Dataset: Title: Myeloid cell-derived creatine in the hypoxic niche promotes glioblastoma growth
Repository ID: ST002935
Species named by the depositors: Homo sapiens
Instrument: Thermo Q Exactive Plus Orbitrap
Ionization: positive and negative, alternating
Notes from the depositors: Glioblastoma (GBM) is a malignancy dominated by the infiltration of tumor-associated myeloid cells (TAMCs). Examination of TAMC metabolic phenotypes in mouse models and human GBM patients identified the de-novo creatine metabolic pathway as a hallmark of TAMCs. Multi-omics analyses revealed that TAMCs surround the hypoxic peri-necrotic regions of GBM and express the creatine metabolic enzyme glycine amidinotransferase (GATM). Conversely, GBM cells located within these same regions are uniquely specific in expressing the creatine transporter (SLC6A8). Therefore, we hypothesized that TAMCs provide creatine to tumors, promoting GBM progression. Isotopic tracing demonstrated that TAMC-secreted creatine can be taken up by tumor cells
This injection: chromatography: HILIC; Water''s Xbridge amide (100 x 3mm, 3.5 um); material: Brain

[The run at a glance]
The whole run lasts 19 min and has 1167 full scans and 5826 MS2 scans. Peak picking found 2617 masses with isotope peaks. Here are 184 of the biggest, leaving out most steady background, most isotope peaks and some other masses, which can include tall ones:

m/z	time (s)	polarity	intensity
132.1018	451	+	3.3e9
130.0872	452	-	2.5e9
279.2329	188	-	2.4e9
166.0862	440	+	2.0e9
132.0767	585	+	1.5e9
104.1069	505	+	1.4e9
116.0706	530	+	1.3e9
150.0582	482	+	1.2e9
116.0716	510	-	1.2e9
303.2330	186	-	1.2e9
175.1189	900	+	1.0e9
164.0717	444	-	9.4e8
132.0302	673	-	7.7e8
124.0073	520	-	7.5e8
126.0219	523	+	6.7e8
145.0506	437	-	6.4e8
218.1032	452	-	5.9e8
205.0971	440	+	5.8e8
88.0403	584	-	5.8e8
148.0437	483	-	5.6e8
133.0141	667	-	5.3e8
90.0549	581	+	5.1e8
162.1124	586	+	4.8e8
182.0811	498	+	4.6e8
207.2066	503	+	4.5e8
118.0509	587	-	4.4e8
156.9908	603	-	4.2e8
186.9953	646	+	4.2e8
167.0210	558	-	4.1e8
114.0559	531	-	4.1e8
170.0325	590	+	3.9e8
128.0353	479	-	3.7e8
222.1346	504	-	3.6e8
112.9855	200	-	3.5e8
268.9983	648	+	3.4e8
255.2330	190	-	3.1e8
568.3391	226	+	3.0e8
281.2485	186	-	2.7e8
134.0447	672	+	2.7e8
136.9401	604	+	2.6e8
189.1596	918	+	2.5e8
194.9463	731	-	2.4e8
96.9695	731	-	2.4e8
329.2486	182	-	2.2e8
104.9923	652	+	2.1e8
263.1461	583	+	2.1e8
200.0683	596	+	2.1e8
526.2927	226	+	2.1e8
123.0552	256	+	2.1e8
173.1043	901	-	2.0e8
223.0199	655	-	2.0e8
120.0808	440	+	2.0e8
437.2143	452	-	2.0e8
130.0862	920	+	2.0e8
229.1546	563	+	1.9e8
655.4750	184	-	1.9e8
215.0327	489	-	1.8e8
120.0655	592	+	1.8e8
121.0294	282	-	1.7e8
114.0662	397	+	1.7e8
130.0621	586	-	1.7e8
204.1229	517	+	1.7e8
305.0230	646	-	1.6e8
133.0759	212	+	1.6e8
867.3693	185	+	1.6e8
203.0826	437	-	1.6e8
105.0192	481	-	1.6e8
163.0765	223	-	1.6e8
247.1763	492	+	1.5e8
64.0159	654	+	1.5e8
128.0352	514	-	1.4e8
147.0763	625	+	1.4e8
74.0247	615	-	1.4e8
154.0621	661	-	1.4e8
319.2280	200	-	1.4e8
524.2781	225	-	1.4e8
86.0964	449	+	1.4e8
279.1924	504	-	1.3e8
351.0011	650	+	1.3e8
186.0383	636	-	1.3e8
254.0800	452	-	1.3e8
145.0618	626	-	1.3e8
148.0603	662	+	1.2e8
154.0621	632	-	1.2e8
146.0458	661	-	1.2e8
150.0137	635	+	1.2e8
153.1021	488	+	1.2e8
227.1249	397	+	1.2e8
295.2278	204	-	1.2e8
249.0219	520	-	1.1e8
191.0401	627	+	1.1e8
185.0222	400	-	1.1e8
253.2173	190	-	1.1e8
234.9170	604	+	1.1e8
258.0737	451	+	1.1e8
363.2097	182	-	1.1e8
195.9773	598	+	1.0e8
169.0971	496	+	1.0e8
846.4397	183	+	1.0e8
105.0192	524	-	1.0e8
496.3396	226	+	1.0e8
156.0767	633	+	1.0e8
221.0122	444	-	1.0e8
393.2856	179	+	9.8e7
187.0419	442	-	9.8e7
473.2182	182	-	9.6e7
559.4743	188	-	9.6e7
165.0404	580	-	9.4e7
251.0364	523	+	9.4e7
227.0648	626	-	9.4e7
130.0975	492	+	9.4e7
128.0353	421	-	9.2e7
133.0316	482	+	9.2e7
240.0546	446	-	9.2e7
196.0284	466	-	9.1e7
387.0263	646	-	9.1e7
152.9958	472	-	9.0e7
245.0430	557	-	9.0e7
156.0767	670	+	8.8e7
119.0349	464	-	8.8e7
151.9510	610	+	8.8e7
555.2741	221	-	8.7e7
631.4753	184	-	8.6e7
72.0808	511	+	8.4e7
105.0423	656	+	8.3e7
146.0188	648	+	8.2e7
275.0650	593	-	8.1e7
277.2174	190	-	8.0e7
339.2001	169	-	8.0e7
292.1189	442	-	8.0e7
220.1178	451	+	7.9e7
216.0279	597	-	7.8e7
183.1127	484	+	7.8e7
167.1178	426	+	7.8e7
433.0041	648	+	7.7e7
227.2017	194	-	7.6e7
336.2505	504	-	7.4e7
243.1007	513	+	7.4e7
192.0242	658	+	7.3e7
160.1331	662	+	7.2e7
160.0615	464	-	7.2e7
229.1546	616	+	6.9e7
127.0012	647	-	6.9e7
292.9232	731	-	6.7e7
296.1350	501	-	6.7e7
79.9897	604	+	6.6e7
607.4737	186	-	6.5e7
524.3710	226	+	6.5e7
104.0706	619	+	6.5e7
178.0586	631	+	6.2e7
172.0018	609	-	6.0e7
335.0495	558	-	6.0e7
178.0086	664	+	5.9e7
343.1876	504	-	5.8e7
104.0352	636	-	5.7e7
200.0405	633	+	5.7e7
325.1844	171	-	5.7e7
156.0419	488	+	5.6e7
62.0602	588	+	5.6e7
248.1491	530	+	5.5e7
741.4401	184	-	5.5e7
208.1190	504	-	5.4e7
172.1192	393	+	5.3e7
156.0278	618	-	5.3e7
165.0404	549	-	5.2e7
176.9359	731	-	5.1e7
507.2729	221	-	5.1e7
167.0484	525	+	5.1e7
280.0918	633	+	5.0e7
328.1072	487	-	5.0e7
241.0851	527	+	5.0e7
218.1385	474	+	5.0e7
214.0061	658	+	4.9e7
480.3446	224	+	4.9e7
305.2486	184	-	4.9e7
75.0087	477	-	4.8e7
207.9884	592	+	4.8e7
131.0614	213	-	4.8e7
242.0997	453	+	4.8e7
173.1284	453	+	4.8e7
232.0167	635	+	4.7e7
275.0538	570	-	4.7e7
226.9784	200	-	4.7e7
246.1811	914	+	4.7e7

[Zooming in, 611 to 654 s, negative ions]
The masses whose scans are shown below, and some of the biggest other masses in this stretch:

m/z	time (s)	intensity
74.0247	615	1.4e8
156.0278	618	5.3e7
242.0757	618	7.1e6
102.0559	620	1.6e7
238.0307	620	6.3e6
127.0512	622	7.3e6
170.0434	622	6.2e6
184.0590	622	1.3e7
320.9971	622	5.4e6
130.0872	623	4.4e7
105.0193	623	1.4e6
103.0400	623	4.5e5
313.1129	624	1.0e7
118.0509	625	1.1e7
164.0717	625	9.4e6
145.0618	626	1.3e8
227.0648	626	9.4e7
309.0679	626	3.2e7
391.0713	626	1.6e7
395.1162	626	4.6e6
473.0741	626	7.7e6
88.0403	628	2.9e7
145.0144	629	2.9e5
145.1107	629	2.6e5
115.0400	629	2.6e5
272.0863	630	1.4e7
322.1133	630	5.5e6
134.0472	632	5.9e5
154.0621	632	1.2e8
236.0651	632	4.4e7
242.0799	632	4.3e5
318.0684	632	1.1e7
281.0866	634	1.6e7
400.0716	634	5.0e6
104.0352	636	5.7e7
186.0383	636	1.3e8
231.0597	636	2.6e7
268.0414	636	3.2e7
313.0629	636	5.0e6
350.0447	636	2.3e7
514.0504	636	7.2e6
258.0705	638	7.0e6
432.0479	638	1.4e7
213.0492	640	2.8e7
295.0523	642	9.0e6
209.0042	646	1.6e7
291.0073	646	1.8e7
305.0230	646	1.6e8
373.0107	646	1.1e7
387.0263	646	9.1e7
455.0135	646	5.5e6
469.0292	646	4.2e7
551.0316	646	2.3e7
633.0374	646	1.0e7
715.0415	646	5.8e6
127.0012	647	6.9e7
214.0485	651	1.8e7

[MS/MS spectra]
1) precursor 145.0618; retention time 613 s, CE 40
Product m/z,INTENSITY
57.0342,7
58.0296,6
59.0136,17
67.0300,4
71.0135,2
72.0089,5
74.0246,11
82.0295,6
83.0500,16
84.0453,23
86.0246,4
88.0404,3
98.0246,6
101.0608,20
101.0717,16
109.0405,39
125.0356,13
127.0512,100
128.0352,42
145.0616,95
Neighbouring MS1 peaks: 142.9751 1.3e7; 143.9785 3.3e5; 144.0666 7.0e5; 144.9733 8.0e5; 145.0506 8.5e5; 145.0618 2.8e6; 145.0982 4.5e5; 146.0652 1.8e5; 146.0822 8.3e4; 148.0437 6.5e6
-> The ion is C5H9N2O3-. Class: Carboxylic acids and derivatives.
Assigned peaks:
m/z 57.0342 C3H5O-
m/z 58.0296 C2H4NO-
m/z 59.0136 C2H3O2-
m/z 72.0089 C2H2NO2-
m/z 74.0246 C2H4NO2-
m/z 82.0295 C4H4NO-
m/z 84.0453 C4H6NO-
m/z 98.0246 C4H4NO2-
m/z 101.0717 C4H9N2O-
m/z 109.0405 C5H5N2O-
m/z 127.0512 C5H7N2O2-
m/z 128.0352 C5H6NO3-
m/z 145.0616 C5H9N2O3- precursor

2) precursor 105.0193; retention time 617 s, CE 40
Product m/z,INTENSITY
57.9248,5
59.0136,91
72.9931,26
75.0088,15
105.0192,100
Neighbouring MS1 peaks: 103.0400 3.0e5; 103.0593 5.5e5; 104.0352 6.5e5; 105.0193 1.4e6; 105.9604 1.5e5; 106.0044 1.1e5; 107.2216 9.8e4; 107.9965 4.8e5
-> The ion is C3H5O4-.
Assigned peaks:
m/z 59.0136 C2H3O2-
m/z 72.9931 C2HO3-
m/z 75.0088 C2H3O3-
m/z 105.0192 C3H5O4- precursor

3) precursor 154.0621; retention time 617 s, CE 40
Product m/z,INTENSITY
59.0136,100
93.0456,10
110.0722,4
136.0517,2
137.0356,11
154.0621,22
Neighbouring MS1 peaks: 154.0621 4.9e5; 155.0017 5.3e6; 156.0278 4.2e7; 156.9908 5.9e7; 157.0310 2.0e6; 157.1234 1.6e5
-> The ion is C6H8N3O2-. Class: Carboxylic acids and derivatives.
Assigned peaks:
m/z 59.0136 C2H3O2-
m/z 93.0456 C5H5N2-
m/z 110.0722 C5H8N3-
m/z 137.0356 C6H5N2O2-
m/z 154.0621 C6H8N3O2- precursor

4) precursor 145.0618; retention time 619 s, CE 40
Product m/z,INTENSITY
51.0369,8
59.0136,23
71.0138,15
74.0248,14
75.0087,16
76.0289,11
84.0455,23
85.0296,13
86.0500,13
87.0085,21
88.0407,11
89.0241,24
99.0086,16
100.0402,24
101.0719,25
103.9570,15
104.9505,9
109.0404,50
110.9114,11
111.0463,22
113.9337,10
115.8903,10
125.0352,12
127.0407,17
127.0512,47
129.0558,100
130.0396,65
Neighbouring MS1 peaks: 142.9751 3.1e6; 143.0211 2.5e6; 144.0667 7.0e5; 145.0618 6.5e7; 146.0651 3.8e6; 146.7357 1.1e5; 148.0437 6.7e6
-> The ion is C5H9N2O3-.
Assigned peaks:
m/z 59.0136 C2H3O2-
m/z 71.0138 C3H3O2-
m/z 74.0248 C2H4NO2-
m/z 75.0087 C2H3O3-
m/z 84.0455 C4H6NO-
m/z 85.0296 C4H5O2-
m/z 87.0085 C3H3O3-
m/z 88.0407 C3H6NO2-
m/z 89.0241 C3H5O3-
m/z 99.0086 C4H3O3-
m/z 100.0402 C4H6NO2-
m/z 101.0719 C4H9N2O-
m/z 109.0404 C5H5N2O-
m/z 127.0512 C5H7N2O2-

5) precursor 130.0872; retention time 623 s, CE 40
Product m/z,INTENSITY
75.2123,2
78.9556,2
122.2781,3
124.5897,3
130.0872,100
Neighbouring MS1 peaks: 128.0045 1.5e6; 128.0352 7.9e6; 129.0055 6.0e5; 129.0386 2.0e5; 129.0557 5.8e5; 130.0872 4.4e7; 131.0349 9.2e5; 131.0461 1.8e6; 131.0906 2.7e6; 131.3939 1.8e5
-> The ion is C6H12NO2-. This scan alone may not settle the call.

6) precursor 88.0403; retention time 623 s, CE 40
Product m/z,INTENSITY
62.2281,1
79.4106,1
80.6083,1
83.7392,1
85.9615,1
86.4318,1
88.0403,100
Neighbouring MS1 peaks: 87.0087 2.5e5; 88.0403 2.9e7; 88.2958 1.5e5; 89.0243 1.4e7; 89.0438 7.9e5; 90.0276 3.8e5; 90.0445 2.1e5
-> The ion is C3H6NO2-. May be an in-source fragment.

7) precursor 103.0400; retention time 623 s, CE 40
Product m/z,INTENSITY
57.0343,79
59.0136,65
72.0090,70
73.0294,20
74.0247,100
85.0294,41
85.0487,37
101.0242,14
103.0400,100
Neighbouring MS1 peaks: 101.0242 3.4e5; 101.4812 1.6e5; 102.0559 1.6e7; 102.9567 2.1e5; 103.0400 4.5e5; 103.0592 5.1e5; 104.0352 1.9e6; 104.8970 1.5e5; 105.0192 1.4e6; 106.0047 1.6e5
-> The ion is C4H7O3-. The spectrum may be mixed.

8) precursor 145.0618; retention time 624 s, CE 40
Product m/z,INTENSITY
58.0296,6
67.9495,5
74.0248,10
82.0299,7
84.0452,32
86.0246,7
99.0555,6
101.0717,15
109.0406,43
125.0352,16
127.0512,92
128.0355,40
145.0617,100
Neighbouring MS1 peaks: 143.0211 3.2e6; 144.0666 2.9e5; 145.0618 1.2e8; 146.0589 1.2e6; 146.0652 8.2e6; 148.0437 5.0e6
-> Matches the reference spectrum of Glutamine. Formula C5H10N2O3, ion [M-H]-, structure NC(=O)CCC(N)C(=O)O. Alternative with the same formula: Ala-gly (CC(N)C(=O)NCC(=O)O).
Assigned peaks:
m/z 74.0248 C2H4NO2-
m/z 82.0299 C4H4NO-
m/z 84.0452 C4H6NO-
m/z 99.0555 C4H7N2O-
m/z 101.0717 C4H9N2O-
m/z 109.0406 C5H5N2O-
m/z 127.0512 C5H7N2O2-
m/z 128.0355 C5H6NO3-
m/z 145.0617 C5H9N2O3- precursor

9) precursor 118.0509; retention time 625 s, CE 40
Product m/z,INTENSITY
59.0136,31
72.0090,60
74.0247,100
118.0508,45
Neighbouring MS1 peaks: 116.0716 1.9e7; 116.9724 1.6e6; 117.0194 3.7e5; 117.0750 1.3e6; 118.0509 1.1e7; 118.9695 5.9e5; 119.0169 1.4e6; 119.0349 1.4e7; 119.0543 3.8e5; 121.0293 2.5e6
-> Likely threonine, CC(O)C(N)C(=O)O or a close isomer (C4H9NO3, [M-H]-).
Structure candidates for C4H9NO3 [M-H]-, most likely first:
threonine, CC(O)C(N)C(=O)O 0.49
2,3-dihydroxybutanamide, CC(O)C(O)C(N)=O 0.16
something else 0.35
Assigned peaks:
m/z 59.0136 C2H3O2-
m/z 72.0090 C2H2NO2-
m/z 74.0247 C2H4NO2-
m/z 118.0508 C4H8NO3- precursor

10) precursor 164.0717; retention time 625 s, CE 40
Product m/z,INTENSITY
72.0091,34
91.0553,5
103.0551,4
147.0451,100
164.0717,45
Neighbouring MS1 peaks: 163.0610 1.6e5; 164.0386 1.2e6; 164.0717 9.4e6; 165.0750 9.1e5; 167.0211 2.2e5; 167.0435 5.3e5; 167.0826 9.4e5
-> Tentatively Phenylalanine, NC(Cc1ccccc1)C(=O)O (C9H11NO2, [M-H]-). Class: Carboxylic acids and derivatives.
Structure candidates for C9H11NO2 [M-H]-, most likely first:
Phenylalanine, NC(Cc1ccccc1)C(=O)O 0.66
something else 0.34
Assigned peaks:
m/z 72.0091 C2H2NO2-
m/z 91.0553 C7H7-
m/z 147.0451 C9H7O2-
m/z 164.0717 C9H10NO2- precursor

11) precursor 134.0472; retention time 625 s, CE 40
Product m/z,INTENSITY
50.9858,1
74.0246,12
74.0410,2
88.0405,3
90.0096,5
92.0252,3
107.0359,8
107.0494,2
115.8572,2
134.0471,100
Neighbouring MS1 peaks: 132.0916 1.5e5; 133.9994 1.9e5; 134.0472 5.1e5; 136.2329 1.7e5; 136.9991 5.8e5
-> The ion is C5H4N5-.

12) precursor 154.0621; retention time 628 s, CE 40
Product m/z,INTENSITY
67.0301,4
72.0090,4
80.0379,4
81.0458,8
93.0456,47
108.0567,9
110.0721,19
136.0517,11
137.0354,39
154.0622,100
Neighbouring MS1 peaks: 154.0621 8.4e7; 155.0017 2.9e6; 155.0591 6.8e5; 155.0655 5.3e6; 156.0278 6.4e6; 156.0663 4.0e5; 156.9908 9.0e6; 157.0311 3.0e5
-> [M-H]-, C6H9N3O2, c1(CC(N)C(=O)O)cnc[nH]1, histidine [level 2] A positional isomer or stereoisomer could give the same spectrum.
Assigned peaks:
m/z 72.0090 C2H2NO2-
m/z 81.0458 C4H5N2- from *Cc1cnc[nH]1
m/z 93.0456 C5H5N2-
m/z 108.0567 C5H6N3-
m/z 110.0721 C5H8N3-
m/z 136.0517 C6H6N3O-
m/z 137.0354 C6H5N2O2-
m/z 154.0622 C6H8N3O2- precursor

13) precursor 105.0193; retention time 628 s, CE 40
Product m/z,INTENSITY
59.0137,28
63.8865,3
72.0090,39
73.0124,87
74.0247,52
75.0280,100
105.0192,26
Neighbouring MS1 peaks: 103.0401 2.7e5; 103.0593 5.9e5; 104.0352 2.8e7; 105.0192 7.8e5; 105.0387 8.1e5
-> The ion is C3H5O4-. Some main peaks are unassigned, so the spectrum may be mixed. The spectrum may be mixed.

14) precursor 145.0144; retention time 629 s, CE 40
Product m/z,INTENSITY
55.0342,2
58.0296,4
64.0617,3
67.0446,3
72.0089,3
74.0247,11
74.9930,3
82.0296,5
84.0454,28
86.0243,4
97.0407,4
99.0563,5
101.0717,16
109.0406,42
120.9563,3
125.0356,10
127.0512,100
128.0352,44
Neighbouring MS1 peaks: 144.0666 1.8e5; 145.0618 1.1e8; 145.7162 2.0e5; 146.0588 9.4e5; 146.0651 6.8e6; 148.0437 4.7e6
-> Fragments with one fitting formula: 82.0296 C4H4NO-. The spectrum may be mixed.

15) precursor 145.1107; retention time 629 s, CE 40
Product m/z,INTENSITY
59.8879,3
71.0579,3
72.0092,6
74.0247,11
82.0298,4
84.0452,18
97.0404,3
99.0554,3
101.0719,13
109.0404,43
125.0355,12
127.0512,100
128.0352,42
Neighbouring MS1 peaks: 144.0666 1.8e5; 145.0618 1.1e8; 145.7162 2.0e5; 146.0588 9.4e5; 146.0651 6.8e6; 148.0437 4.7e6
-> Fragments with one fitting formula: 101.0719 C4H9N2O-, 84.0452 C4H6NO-, 74.0247 C2H4NO2-. The spectrum may be mixed.

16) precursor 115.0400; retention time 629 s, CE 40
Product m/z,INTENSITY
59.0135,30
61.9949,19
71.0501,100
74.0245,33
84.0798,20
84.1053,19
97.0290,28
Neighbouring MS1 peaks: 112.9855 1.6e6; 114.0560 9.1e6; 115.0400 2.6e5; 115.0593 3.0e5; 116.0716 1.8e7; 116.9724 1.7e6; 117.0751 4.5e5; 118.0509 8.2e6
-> The ion is C5H7O3-.
Assigned peaks:
m/z 59.0135 C2H3O2-
m/z 71.0501 C4H7O-
m/z 97.0290 C5H5O2-

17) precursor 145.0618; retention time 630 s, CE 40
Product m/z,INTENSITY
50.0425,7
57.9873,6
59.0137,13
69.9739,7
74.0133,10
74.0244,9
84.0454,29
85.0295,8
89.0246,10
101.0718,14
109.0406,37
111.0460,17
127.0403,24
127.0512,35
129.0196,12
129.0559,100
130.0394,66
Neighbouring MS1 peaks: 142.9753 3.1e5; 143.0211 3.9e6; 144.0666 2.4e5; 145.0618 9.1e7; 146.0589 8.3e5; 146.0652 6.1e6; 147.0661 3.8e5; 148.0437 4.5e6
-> The ion is C5H9N2O3-.

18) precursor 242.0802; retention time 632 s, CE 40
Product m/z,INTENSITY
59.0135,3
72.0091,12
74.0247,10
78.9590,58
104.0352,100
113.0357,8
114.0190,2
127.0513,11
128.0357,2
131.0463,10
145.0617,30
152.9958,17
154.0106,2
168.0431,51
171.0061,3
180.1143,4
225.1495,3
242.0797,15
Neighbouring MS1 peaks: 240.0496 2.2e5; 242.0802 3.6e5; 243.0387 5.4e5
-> Ion formula probably C7H17NO6P-.
Assigned peaks:
m/z 72.0091 C2H2NO2-
m/z 74.0247 C2H4NO2-
m/z 78.9590 O3P-
m/z 104.0352 C3H6NO3-
m/z 152.9958 C3H6O5P-
m/z 168.0431 C4H11NO4P-
m/z 242.0797 C7H17NO6P- precursor

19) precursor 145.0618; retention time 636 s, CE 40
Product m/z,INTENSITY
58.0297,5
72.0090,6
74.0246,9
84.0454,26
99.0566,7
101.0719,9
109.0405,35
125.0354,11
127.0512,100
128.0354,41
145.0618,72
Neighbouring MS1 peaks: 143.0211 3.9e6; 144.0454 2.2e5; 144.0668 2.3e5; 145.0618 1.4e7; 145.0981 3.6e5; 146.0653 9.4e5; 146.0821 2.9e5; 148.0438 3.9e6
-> Level 2: Glutamine | C5H10N2O3 | [M-H]- | NC(=O)CCC(N)C(=O)O The spectrum does not separate it from Ala-gly (CC(N)C(=O)NCC(=O)O).
Assigned peaks:
m/z 72.0090 C2H2NO2-
m/z 74.0246 C2H4NO2-
m/z 84.0454 C4H6NO-
m/z 101.0719 C4H9N2O-
m/z 109.0405 C5H5N2O-
m/z 127.0512 C5H7N2O2-
m/z 128.0354 C5H6NO3-
m/z 145.0618 C5H9N2O3- precursor

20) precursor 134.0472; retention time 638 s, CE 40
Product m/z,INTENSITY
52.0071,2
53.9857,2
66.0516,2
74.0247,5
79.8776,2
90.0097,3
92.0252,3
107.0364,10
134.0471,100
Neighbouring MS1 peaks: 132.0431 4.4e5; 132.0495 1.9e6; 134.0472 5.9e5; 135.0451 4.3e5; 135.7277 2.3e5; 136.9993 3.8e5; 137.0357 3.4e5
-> The ion is C5H4N5-.
Assigned peaks:
m/z 52.0071 C2N2-•
m/z 90.0097 C4N3-
m/z 92.0252 C4H2N3-
m/z 107.0364 C4H3N4-
m/z 134.0471 C5H4N5- precursor

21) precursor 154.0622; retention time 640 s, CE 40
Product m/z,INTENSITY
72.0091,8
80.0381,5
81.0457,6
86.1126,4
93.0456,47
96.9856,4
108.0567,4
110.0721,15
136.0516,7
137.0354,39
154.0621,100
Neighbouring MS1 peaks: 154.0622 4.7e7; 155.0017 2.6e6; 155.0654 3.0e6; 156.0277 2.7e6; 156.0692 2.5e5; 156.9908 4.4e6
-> [M-H]-, C6H9N3O2, NC(Cc1cnc[nH]1)C(=O)O, histidine [level 2] No standard was run, so an isomer is possible.
Assigned peaks:
m/z 72.0091 C2H2NO2-
m/z 80.0381 C4H4N2-•
m/z 81.0457 C4H5N2- from *Cc1cnc[nH]1
m/z 93.0456 C5H5N2-
m/z 108.0567 C5H6N3-
m/z 110.0721 C5H8N3-
m/z 136.0516 C6H6N3O-
m/z 137.0354 C6H5N2O2-
m/z 154.0621 C6H8N3O2- precursor

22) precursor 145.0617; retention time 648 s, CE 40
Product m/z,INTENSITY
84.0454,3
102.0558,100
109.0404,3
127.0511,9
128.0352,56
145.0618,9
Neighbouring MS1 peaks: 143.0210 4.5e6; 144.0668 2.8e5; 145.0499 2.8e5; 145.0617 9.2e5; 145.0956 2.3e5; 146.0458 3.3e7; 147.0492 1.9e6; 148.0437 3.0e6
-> The ion is C5H9N2O3-. Class: Carboxylic acids and derivatives.
Assigned peaks:
m/z 102.0558 C4H8NO2-
m/z 127.0511 C5H7N2O2-
m/z 128.0352 C5H6NO3-
m/z 145.0618 C5H9N2O3- precursor

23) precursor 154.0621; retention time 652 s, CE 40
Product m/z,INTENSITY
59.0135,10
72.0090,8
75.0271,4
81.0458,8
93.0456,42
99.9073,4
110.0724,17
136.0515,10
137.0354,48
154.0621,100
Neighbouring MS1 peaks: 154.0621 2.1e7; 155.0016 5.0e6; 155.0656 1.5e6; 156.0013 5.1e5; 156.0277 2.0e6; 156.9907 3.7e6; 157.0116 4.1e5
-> C6H9N3O2, seen as [M-H]-. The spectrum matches histidine, NC(Cc1cnc[nH]1)C(=O)O (MSI level 2). Isomers are not excluded.
Assigned peaks:
m/z 72.0090 C2H2NO2-
m/z 81.0458 C4H5N2- from *Cc1cnc[nH]1
m/z 93.0456 C5H5N2-
m/z 110.0724 C5H8N3-
m/z 136.0515 C6H6N3O-
m/z 137.0354 C6H5N2O2-
m/z 154.0621 C6H8N3O2- precursor

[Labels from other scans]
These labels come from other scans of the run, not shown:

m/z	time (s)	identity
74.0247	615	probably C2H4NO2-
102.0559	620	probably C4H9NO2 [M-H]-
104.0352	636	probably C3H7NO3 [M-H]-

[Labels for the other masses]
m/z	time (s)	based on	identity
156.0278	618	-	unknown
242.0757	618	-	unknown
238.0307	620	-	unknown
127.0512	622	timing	probably [M-H-H2O]- of the molecule that gives 145.0618 (putatively Glutamine or an isomer)
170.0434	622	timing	probably [M-H+HCOONa]- of the molecule that gives 102.0559 (C4H9NO2)
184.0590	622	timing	probably [M-H+CH3COONa]- of the molecule that gives 102.0559 (C4H9NO2)
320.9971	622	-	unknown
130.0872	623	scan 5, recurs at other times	probably C6H12NO2- (perhaps background, or a peak's tail)
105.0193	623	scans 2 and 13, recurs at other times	C3H5O4- (perhaps background, or a peak's tail)
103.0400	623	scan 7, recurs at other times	probably C4H7O3- (the spectrum may be mixed) (perhaps background, or a peak's tail)
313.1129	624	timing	probably [2M+Na-2H]- of the molecule that gives 145.0618 (putatively Glutamine or an isomer)
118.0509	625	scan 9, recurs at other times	likely threonine or an isomer, C4H9NO3 [M-H]- (perhaps background, or a peak's tail)
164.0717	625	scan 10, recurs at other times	tentatively Phenylalanine, C9H11NO2 [M-H]- (perhaps background, or a peak's tail)
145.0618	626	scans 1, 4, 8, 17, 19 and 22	putatively Glutamine or an isomer, C5H10N2O3 [M-H]-
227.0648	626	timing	probably [M-H+CH3COONa]- of the molecule that gives 145.0618 (putatively Glutamine or an isomer)
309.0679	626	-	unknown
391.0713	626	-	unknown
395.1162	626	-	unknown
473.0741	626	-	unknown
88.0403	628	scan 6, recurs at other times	probably C3H6NO2- (perhaps background, or a peak's tail)
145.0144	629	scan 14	unknown
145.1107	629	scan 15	unknown
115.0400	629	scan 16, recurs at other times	C5H7O3- (perhaps background, or a peak's tail)
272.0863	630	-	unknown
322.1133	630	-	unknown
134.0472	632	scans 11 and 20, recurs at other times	probably C5H4N5- (perhaps background, or a peak's tail)
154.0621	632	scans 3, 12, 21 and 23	putatively histidine, C6H9N3O2 [M-H]-
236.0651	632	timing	probably [M-H+CH3COONa]- of the molecule that gives 154.0621 (putatively histidine)
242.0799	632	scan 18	tentatively C7H17NO6P-
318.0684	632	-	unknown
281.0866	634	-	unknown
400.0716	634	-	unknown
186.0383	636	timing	probably [M-H+CH3COONa]- of the molecule that gives 104.0352 (C3H7NO3)
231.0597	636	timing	probably [2M+Na-2H]- of the molecule that gives 104.0352 (C3H7NO3)
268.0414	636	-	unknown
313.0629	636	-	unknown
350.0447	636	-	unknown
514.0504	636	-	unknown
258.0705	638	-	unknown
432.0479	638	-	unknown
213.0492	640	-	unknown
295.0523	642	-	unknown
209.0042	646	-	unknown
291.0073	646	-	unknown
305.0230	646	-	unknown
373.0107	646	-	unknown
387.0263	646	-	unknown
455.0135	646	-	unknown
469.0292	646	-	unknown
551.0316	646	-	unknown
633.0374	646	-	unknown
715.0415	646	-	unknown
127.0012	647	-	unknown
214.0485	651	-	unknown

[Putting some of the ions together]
- At 620 s, 3 masses probably come from one molecule, C4H9NO2: 102.0559 [M-H]-, 170.0434 [M-H+HCOONa]- and 184.0590 [M-H+CH3COONa]-.
- At 626 s, 4 masses probably come from one molecule, putatively Glutamine or an isomer (C5H10N2O3): 145.0618 [M-H]-, 227.0648 [M-H+CH3COONa]-, 127.0512 [M-H-H2O]- and 313.1129 [2M+Na-2H]-.
- At 632 s, 2 masses probably come from one molecule, putatively histidine (C6H9N3O2): 154.0621 [M-H]- and 236.0651 [M-H+CH3COONa]-.
- At 636 s, 3 masses probably come from one molecule, C3H7NO3: 104.0352 [M-H]-, 186.0383 [M-H+CH3COONa]- and 231.0597 [2M+Na-2H]-.